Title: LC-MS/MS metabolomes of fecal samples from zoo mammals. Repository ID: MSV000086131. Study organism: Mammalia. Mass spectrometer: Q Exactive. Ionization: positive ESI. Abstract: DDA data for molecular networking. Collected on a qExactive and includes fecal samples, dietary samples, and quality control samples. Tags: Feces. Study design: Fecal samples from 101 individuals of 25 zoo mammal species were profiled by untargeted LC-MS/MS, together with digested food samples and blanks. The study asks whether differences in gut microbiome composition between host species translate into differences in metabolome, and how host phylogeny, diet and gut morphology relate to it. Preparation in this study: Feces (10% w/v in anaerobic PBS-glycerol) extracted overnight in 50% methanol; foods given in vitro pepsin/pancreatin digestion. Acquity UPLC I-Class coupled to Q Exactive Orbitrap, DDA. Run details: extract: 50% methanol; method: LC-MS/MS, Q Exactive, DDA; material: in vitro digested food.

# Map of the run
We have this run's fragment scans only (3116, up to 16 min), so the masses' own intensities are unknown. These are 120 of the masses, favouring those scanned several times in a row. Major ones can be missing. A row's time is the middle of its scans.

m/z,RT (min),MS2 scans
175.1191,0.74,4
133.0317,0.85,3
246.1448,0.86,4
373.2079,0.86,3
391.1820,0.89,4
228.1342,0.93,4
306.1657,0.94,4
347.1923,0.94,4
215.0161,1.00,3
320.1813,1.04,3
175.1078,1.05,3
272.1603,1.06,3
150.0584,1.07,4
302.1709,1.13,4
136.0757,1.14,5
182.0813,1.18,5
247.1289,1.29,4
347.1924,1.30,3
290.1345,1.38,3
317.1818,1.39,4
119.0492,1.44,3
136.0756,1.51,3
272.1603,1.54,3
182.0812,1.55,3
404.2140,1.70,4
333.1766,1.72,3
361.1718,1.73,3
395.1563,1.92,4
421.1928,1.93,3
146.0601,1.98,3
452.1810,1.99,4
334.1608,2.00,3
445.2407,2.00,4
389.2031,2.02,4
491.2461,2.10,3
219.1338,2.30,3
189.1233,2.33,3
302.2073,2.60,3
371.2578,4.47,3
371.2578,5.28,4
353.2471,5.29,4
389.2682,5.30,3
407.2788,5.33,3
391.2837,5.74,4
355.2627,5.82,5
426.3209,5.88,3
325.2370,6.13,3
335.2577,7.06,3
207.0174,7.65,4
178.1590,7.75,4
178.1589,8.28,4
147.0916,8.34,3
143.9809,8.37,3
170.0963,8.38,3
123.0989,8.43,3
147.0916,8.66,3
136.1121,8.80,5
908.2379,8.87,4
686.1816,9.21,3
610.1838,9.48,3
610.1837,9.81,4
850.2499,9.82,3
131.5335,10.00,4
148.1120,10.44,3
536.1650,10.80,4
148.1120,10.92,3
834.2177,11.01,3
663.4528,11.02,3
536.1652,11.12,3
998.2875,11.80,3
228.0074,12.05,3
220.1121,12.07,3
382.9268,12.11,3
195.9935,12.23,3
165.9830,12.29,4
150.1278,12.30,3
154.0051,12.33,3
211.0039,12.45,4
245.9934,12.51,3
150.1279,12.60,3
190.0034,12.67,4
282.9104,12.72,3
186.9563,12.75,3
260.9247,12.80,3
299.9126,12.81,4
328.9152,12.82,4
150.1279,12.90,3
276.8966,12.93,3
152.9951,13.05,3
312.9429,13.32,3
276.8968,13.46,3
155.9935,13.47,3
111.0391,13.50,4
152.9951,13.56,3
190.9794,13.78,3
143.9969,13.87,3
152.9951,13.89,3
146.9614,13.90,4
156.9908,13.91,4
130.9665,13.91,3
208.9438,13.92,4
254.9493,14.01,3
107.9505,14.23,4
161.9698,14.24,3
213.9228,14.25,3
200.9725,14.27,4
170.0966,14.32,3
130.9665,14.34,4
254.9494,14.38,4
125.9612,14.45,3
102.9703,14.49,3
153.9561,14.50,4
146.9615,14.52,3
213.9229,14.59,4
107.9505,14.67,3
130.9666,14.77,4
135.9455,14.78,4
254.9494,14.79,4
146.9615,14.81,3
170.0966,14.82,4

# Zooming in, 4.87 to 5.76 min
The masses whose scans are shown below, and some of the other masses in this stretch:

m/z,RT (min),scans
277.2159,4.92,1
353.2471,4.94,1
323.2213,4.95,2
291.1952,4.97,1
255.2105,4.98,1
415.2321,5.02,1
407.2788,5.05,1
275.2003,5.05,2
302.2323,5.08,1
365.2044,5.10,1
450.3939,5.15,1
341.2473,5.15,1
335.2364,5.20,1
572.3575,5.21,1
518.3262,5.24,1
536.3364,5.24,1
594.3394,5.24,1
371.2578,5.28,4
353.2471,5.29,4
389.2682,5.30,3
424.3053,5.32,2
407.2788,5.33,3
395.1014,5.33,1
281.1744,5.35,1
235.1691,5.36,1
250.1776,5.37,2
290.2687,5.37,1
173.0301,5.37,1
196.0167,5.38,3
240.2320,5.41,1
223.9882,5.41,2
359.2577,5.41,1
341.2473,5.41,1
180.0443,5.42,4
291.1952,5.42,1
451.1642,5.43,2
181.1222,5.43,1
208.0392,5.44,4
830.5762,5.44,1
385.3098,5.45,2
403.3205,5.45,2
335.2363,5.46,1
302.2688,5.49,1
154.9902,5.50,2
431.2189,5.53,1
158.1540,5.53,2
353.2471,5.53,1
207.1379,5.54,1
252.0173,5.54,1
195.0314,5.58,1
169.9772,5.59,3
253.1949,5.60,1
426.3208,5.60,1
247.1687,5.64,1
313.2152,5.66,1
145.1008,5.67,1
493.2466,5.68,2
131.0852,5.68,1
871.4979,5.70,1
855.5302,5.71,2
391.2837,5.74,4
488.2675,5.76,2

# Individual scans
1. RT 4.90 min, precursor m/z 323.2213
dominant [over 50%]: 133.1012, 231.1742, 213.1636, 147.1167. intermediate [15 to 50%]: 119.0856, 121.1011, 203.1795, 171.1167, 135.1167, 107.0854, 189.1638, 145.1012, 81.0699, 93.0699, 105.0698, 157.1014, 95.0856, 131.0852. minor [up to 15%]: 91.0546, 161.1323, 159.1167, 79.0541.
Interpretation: Composition C19H31O4+; not identified further. Estimated probability 1.00.
Peaks:
- 231.1742: C16H23O+ (C3H8O3 lost)
- 213.1636: C16H21+
- 203.1795: C15H23+
- 189.1638: C14H21+
- 171.1167: C13H15+
- 161.1323: C12H17+
- 159.1167: C12H15+
- 157.1014: C12H13+
- 147.1167: C11H15+
- 145.1012: C11H13+
- 135.1167: C10H15+
- 133.1012: C10H13+
- 131.0852: C10H11+
- 121.1011: C9H13+
- 119.0856: C9H11+
- 107.0854: C8H11+
- 105.0698: C8H9+
- 95.0856: C7H11+
- 93.0699: C7H9+
- 91.0546: C7H7+
- 81.0699: C6H9+
- 79.0541: C6H7+

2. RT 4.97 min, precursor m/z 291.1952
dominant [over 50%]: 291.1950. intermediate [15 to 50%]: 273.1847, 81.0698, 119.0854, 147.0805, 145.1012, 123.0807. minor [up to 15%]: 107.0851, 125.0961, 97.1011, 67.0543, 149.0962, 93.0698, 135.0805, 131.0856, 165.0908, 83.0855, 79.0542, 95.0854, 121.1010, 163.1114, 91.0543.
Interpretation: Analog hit: FA 18:4;O | [M+H]+ | delta -2.0157 | -H2. So [M+H]+ of C18H26O3. Likely change: two fewer hydrogens (one more ring or double bond). Treat the relationship as a lead only.
Peaks:
- 291.1950: precursor
- 273.1847: C18H25O2+ (H2O lost)
- 163.1114: C11H15O+
- 149.0962: C10H13O+
- 147.0805: C10H11O+
- 145.1012: C11H13+
- 135.0805: C9H11O+
- 131.0856: C10H11+
- 125.0961: C8H13O+
- 123.0807: C8H11O+
- 121.1010: C9H13+
- 119.0854: C9H11+
- 107.0851: C8H11+
- 97.1011: C7H13+
- 95.0854: C7H11+
- 93.0698: C7H9+
- 91.0543: C7H7+
- 83.0855: C6H11+
- 81.0698: C6H9+
- 79.0542: C6H7+
- 67.0543: C5H7+

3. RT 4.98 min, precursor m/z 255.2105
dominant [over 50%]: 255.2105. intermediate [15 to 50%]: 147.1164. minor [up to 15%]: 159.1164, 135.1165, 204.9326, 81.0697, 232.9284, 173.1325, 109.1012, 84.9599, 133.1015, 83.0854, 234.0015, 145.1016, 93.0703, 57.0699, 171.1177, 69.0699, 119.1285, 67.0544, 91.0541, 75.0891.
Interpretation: Composition C19H27+; not identified further. Estimated probability 0.96.
Possible structures (probability):
- CC12CCCC1C1C=CC3=CCC=CC3(C)C1CC2 as [M+H]+: 0.16
- CC12CCCCC1=CC=C1C2CCC2(C)C(O)CCC12 as [M+H-H2O]+: 0.11
- Androsterone, CC12CCC3C(CCC4CC(O)CCC43C)C1CCC2=O as [M+H-2H2O]+: 0.09
- not listed: 0.64
Peaks:
- 255.2105: precursor
- 173.1325: C13H17+ (C6H10 lost)
- 171.1177: C13H15+ (C6H12 lost)
- 159.1164: C12H15+ (C7H12 lost)
- 147.1164: C11H15+
- 145.1016: C11H13+
- 135.1165: C10H15+
- 133.1015: C10H13+
- 109.1012: C8H13+
- 93.0703: C7H9+
- 91.0541: C7H7+
- 83.0854: C6H11+
- 81.0697: C6H9+
- 69.0699: C5H9+
- 67.0544: C5H7+
- 57.0699: C4H9+

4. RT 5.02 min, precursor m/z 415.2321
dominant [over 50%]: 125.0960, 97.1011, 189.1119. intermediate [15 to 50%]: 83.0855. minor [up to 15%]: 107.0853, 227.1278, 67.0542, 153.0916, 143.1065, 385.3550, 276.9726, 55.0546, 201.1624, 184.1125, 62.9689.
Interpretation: Composition C21H35O8+; not identified further. Estimated probability 0.94.
Peaks:
- 227.1278: C12H19O4+
- 189.1119: C9H17O4+
- 153.0916: C9H13O2+
- 143.1065: C8H15O2+
- 125.0960: C8H13O+
- 107.0853: C8H11+
- 97.1011: C7H13+
- 83.0855: C6H11+
- 67.0542: C5H7+

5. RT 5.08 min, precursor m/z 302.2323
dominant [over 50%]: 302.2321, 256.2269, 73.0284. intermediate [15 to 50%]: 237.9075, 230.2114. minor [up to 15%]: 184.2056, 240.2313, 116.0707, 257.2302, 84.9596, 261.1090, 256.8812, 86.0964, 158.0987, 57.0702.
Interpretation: Ion formula probably C16H32NO4+. Estimated probability 0.89.
Peaks:
- 302.2321: precursor
- 256.2269: C15H30NO2+ (CH2O2 lost)
- 240.2313: C15H30NO+ (CH2O3 lost)
- 230.2114: C13H28NO2+ (C3H4O2 lost)
- 184.2056: C12H26N+
- 116.0707: C5H10NO2+
- 73.0284: C3H5O2+

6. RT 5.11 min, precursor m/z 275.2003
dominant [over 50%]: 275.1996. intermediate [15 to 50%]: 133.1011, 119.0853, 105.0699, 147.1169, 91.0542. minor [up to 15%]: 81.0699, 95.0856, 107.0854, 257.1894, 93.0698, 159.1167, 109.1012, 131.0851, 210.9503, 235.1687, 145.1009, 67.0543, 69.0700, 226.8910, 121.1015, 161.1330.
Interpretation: Composition C18H27O2+; not identified further. Estimated probability 1.00.
Peaks:
- 275.1996: precursor
- 257.1894: C18H25O+ (H2O lost)
- 235.1687: C15H23O2+ (C3H4 lost)
- 161.1330: C12H17+
- 159.1167: C12H15+
- 147.1169: C11H15+
- 145.1009: C11H13+
- 133.1011: C10H13+
- 131.0851: C10H11+
- 121.1015: C9H13+
- 119.0853: C9H11+
- 109.1012: C8H13+
- 107.0854: C8H11+
- 105.0699: C8H9+
- 95.0856: C7H11+
- 93.0698: C7H9+
- 91.0542: C7H7+
- 81.0699: C6H9+
- 69.0700: C5H9+
- 67.0543: C5H7+

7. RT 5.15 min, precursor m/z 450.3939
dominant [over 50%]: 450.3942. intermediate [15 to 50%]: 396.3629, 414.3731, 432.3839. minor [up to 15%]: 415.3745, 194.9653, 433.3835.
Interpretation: Likely formula C28H51NO3 ([M+H]+, ion C28H52NO3+). Estimated probability 0.98.
Peaks:
- 450.3942: precursor
- 432.3839: C28H50NO2+ (H2O lost)
- 414.3731: C28H48NO+ (2 H2O lost)
- 396.3629: C28H46N+ (3 H2O lost)

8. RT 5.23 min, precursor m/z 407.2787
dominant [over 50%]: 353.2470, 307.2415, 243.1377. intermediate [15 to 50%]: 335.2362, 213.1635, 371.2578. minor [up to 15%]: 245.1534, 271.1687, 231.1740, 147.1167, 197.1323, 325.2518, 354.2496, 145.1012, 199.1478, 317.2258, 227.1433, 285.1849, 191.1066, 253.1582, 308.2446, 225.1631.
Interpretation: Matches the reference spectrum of 3-alpha-7-beta-12-keto. Formula C24H38O5, ion [M+H]+, structure CC(CCC(=O)O)C1CCC2C3C(O)CC4CC(O)CCC4(C)C3CC(=O)C12C.
Peaks:
- 371.2578: C24H35O3+ (2 H2O lost)
- 353.2470: C24H33O2+ (3 H2O lost)
- 335.2362: C24H31O+
- 325.2518: C23H33O+
- 317.2258: C24H29+
- 307.2415: C23H31+
- 245.1534: C16H21O2+
- 231.1740: C16H23O+
- 213.1635: C16H21+
- 199.1478: C15H19+
- 197.1323: C15H17+
- 191.1066: C12H15O2+
- 147.1167: C11H15+
- 145.1012: C11H13+

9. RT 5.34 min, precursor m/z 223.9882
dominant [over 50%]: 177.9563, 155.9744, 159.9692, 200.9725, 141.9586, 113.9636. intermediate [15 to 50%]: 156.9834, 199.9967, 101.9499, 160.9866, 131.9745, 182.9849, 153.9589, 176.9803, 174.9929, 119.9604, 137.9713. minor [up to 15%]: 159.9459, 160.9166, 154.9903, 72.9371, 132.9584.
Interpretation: Likely inorganic or metal-containing ion. Estimated probability 0.80.

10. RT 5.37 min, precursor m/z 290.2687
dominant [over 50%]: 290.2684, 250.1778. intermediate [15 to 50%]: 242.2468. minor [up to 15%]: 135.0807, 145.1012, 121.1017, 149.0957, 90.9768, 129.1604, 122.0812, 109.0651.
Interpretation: Composition C16H36NO3+; not identified further. This scan alone may not settle the call.

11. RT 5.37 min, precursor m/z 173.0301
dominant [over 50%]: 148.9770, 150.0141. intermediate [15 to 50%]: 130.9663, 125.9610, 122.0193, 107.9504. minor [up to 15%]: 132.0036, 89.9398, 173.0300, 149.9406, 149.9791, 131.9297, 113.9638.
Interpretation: Likely inorganic or metal-containing ion. Estimated probability 0.80.

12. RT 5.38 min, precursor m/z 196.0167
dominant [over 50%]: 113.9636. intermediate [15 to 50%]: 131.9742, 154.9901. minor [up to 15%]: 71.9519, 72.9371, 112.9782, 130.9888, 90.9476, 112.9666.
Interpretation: Likely inorganic or metal-containing ion. Estimated probability 0.80.

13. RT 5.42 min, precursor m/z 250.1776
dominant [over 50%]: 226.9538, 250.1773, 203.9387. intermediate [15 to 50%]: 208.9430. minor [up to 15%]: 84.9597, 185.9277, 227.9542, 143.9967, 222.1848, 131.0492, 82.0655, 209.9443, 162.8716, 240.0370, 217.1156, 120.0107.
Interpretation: Likely inorganic or metal-containing ion. Estimated probability 0.80.

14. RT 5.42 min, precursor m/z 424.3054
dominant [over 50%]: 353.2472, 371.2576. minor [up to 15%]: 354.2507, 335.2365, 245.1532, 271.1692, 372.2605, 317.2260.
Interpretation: Comes out with scan 8, and together they fit one molecule, C24H38O5, as [M+H]+ there and [M+NH4]+ here. From this scan alone: Likely 3-Dehydrocholic acid, CC(CCC(=O)O)C1CCC2C3C(O)CC4CC(=O)CCC4(C)C3CC(O)C12C or a close isomer (C24H38O5, [M+NH4]+). Estimated probability 0.85.
Possible structures for C24H38O5 [M+NH4]+ (probability):
- 3-Dehydrocholic acid, CC(CCC(=O)O)C1CCC2C3C(O)CC4CC(=O)CCC4(C)C3CC(O)C12C: 0.38
- not listed: 0.62
Peaks:
- 371.2576: C24H35O3+ (2 H2O + NH3 lost)
- 353.2472: C24H33O2+
- 335.2365: C24H31O+

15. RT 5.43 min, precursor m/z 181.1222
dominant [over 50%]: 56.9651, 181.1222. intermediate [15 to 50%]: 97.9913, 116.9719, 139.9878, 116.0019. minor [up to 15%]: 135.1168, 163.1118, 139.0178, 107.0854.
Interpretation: Composition C11H17O2+; not identified further. This scan alone may not settle the call. Some main peaks are unassigned, so the spectrum may be mixed.

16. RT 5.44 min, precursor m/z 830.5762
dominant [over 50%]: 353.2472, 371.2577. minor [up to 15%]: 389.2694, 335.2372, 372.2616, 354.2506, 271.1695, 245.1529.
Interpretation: [2M+NH4]+ of C24H38O5; best candidate, uncertain: 3-alpha-7-beta-12-keto, CC(CCC(=O)O)C1CCC2C3C(O)CC4CC(O)CCC4(C)C3CC(=O)C12C. This ion alone may not settle the call. Estimated probability 0.59.
Peaks:
- 389.2694: C24H37O4+
- 371.2577: C24H35O3+
- 353.2472: C24H33O2+
- 335.2372: C24H31O+
- 271.1695: C18H23O2+

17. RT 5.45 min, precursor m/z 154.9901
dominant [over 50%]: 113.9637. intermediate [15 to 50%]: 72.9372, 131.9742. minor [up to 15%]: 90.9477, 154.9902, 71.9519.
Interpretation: Likely inorganic or metal-containing ion. Estimated probability 0.80.

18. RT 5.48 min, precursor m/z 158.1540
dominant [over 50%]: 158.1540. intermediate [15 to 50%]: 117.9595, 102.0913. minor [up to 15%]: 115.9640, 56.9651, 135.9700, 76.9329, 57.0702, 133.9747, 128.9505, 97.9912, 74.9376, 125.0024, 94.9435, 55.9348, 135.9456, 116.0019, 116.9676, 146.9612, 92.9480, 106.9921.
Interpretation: Composition C9H20NO+; not identified further. This scan alone may not settle the call.

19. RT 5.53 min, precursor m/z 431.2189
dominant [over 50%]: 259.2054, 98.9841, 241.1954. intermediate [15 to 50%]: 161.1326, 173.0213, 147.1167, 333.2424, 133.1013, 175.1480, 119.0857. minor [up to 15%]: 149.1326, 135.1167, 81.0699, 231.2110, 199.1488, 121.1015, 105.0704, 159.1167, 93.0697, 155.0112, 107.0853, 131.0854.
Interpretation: Likely the lipid LPA 18:4 (C21H35O7P, [M+H]+). Estimated probability 0.78.
Peaks:
- 333.2424: C21H33O3+ (H3PO4 lost)
- 259.2054: C18H27O+
- 241.1954: C18H25+
- 231.2110: C17H27+
- 199.1488: C15H19+
- 175.1480: C13H19+
- 173.0213: C3H10O6P+
- 161.1326: C12H17+
- 159.1167: C12H15+
- 155.0112: C3H8O5P+
- 149.1326: C11H17+
- 147.1167: C11H15+
- 135.1167: C10H15+
- 133.1013: C10H13+
- 131.0854: C10H11+
- 121.1015: C9H13+
- 119.0857: C9H11+
- 107.0853: C8H11+
- 105.0704: C8H9+
- 98.9841: H4O4P+
- 93.0697: C7H9+
- 81.0699: C6H9+

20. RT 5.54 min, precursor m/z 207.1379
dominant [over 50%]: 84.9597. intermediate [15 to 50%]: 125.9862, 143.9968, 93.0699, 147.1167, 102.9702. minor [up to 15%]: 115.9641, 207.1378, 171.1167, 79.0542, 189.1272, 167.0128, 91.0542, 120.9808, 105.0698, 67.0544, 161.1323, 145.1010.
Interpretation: Likely formula C13H18O2 ([M+H]+, ion C13H19O2+). Some main peaks are unassigned, so the spectrum may be mixed.

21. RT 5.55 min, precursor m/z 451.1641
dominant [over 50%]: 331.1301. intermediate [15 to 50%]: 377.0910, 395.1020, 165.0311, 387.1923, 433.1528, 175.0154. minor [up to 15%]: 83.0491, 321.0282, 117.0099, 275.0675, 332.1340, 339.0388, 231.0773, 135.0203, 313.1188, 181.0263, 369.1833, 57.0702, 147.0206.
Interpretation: Losses from the precursor: H2O to 433.1528, C4H8 to 395.1020. Ranked ion formulas (unconfirmed): C19H33O8P2+, score 0.83; C24H29NaO5P+, score 0.12. The first would be C19H32O8P2 as [M+H]+. Assuming C19H33O8P2+: assigned ions: 433.1528 C19H31O7P2+, 395.1020 C15H25O8P2+, 377.0910 C15H23O7P2+, 369.1833 C19H30O5P+, 339.0388 C11H17O8P2+, 321.0282 C11H15O7P2+, 313.1188 C15H22O5P+, 231.0773 C10H16O4P+, 181.0263 C5H10O5P+, 175.0154 C6H8O4P+, 165.0311 C5H10O4P+, 135.0203 C4H8O3P+, 83.0491 C5H7O+.

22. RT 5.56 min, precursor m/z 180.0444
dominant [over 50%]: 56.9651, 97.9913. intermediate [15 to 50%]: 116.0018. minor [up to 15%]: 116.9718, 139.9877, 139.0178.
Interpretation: Likely calcium adduct ion: CaC6H10N3O+. Estimated probability 0.94.

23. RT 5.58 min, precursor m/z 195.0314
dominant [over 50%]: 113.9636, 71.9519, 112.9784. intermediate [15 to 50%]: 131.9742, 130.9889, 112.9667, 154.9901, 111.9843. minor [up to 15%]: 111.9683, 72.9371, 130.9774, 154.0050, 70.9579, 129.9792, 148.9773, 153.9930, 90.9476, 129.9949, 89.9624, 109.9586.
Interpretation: Likely inorganic or metal-containing ion. Estimated probability 0.80.

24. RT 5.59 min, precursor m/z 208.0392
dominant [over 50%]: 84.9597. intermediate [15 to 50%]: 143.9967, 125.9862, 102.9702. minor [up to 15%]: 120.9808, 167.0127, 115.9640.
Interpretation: Likely calcium adduct ion: CaC7H10N3O2+. Estimated probability 0.80.

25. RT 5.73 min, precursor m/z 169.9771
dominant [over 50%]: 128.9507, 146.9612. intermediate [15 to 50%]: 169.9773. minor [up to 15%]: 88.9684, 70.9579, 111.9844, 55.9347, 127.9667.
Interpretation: Likely inorganic or metal-containing ion. Estimated probability 0.80.

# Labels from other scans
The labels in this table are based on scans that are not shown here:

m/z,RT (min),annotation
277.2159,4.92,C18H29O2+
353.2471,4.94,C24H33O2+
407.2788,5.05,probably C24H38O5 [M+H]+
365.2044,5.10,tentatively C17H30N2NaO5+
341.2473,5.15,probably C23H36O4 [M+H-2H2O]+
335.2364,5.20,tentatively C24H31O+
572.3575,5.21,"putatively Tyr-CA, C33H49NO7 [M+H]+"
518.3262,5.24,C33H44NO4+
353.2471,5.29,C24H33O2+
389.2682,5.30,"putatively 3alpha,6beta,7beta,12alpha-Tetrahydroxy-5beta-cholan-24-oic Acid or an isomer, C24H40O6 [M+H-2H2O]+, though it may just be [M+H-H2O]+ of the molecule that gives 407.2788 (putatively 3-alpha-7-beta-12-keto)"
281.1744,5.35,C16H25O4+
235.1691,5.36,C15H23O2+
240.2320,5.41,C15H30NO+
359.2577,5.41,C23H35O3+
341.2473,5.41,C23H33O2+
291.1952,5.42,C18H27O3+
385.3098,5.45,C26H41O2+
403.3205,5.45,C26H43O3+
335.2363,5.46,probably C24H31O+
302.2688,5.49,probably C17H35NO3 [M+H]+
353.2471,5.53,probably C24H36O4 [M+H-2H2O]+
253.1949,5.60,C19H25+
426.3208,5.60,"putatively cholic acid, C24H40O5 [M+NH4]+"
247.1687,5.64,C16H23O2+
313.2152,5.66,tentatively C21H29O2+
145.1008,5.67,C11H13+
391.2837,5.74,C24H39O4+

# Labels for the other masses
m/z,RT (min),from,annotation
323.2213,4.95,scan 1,C19H31O4+
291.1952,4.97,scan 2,probably C18H26O3 [M+H]+
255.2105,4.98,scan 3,C19H27+
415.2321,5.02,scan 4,C21H35O8+
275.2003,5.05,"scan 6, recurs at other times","C18H27O2+ (perhaps background, or a peak's tail)"
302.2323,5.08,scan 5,tentatively C16H32NO4+
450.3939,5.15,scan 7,probably C28H51NO3 [M+H]+
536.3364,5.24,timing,probably [M+H-2H2O]+ of the molecule that gives 572.3575 (putatively Tyr-CA)
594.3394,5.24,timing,probably [M+Na]+ of the molecule that gives 572.3575 (putatively Tyr-CA)
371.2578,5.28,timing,probably [M+H-2H2O]+ of the molecule that gives 407.2788 (putatively 3-alpha-7-beta-12-keto)
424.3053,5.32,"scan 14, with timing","likely 3-Dehydrocholic acid or an isomer, C24H38O5 [M+NH4]+, though it may just be [M+NH4]+ of the molecule that gives 407.2788 (putatively 3-alpha-7-beta-12-keto)"
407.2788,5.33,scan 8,"putatively 3-alpha-7-beta-12-keto, C24H38O5 [M+H]+"
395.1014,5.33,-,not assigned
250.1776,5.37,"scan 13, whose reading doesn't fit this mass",not assigned
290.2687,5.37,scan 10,probably C16H36NO3+
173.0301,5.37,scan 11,probably an inorganic or metal-containing ion
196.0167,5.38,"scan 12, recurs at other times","probably an inorganic or metal-containing ion (perhaps background, or a peak's tail)"
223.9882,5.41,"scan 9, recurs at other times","probably an inorganic or metal-containing ion (perhaps background, or a peak's tail)"
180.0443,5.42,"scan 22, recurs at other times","probably a calcium adduct ion (perhaps background, or a peak's tail)"
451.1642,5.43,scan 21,not assigned
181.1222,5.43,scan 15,probably C11H17O2+ (the spectrum may be mixed)
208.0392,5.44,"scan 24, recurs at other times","probably a calcium adduct ion (perhaps background, or a peak's tail)"
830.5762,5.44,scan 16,"tentatively 3-alpha-7-beta-12-keto, C24H38O5 [2M+NH4]+"
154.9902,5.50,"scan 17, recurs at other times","probably an inorganic or metal-containing ion (perhaps background, or a peak's tail)"
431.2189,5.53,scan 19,"likely LPA 18:4, C21H35O7P [M+H]+"
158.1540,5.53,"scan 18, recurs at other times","probably C9H20NO+ (perhaps background, or a peak's tail)"
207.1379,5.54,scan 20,probably C13H18O2 [M+H]+ (the spectrum may be mixed)
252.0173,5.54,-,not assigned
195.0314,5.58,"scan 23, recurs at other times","probably an inorganic or metal-containing ion (perhaps background, or a peak's tail)"
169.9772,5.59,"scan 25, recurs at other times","probably an inorganic or metal-containing ion (perhaps background, or a peak's tail)"
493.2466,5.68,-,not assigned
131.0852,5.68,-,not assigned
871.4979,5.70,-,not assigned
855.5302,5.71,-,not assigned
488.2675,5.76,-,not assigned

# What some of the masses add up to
- At 5.21 min, 3 masses probably come from one molecule, putatively Tyr-CA (C33H49NO7): 572.3575 [M+H]+, 594.3394 [M+Na]+ and 536.3364 [M+H-2H2O]+.
- At 5.33 min, 2 masses probably come from one molecule, putatively 3-alpha-7-beta-12-keto (C24H38O5): 407.2788 [M+H]+ and 371.2578 [M+H-2H2O]+.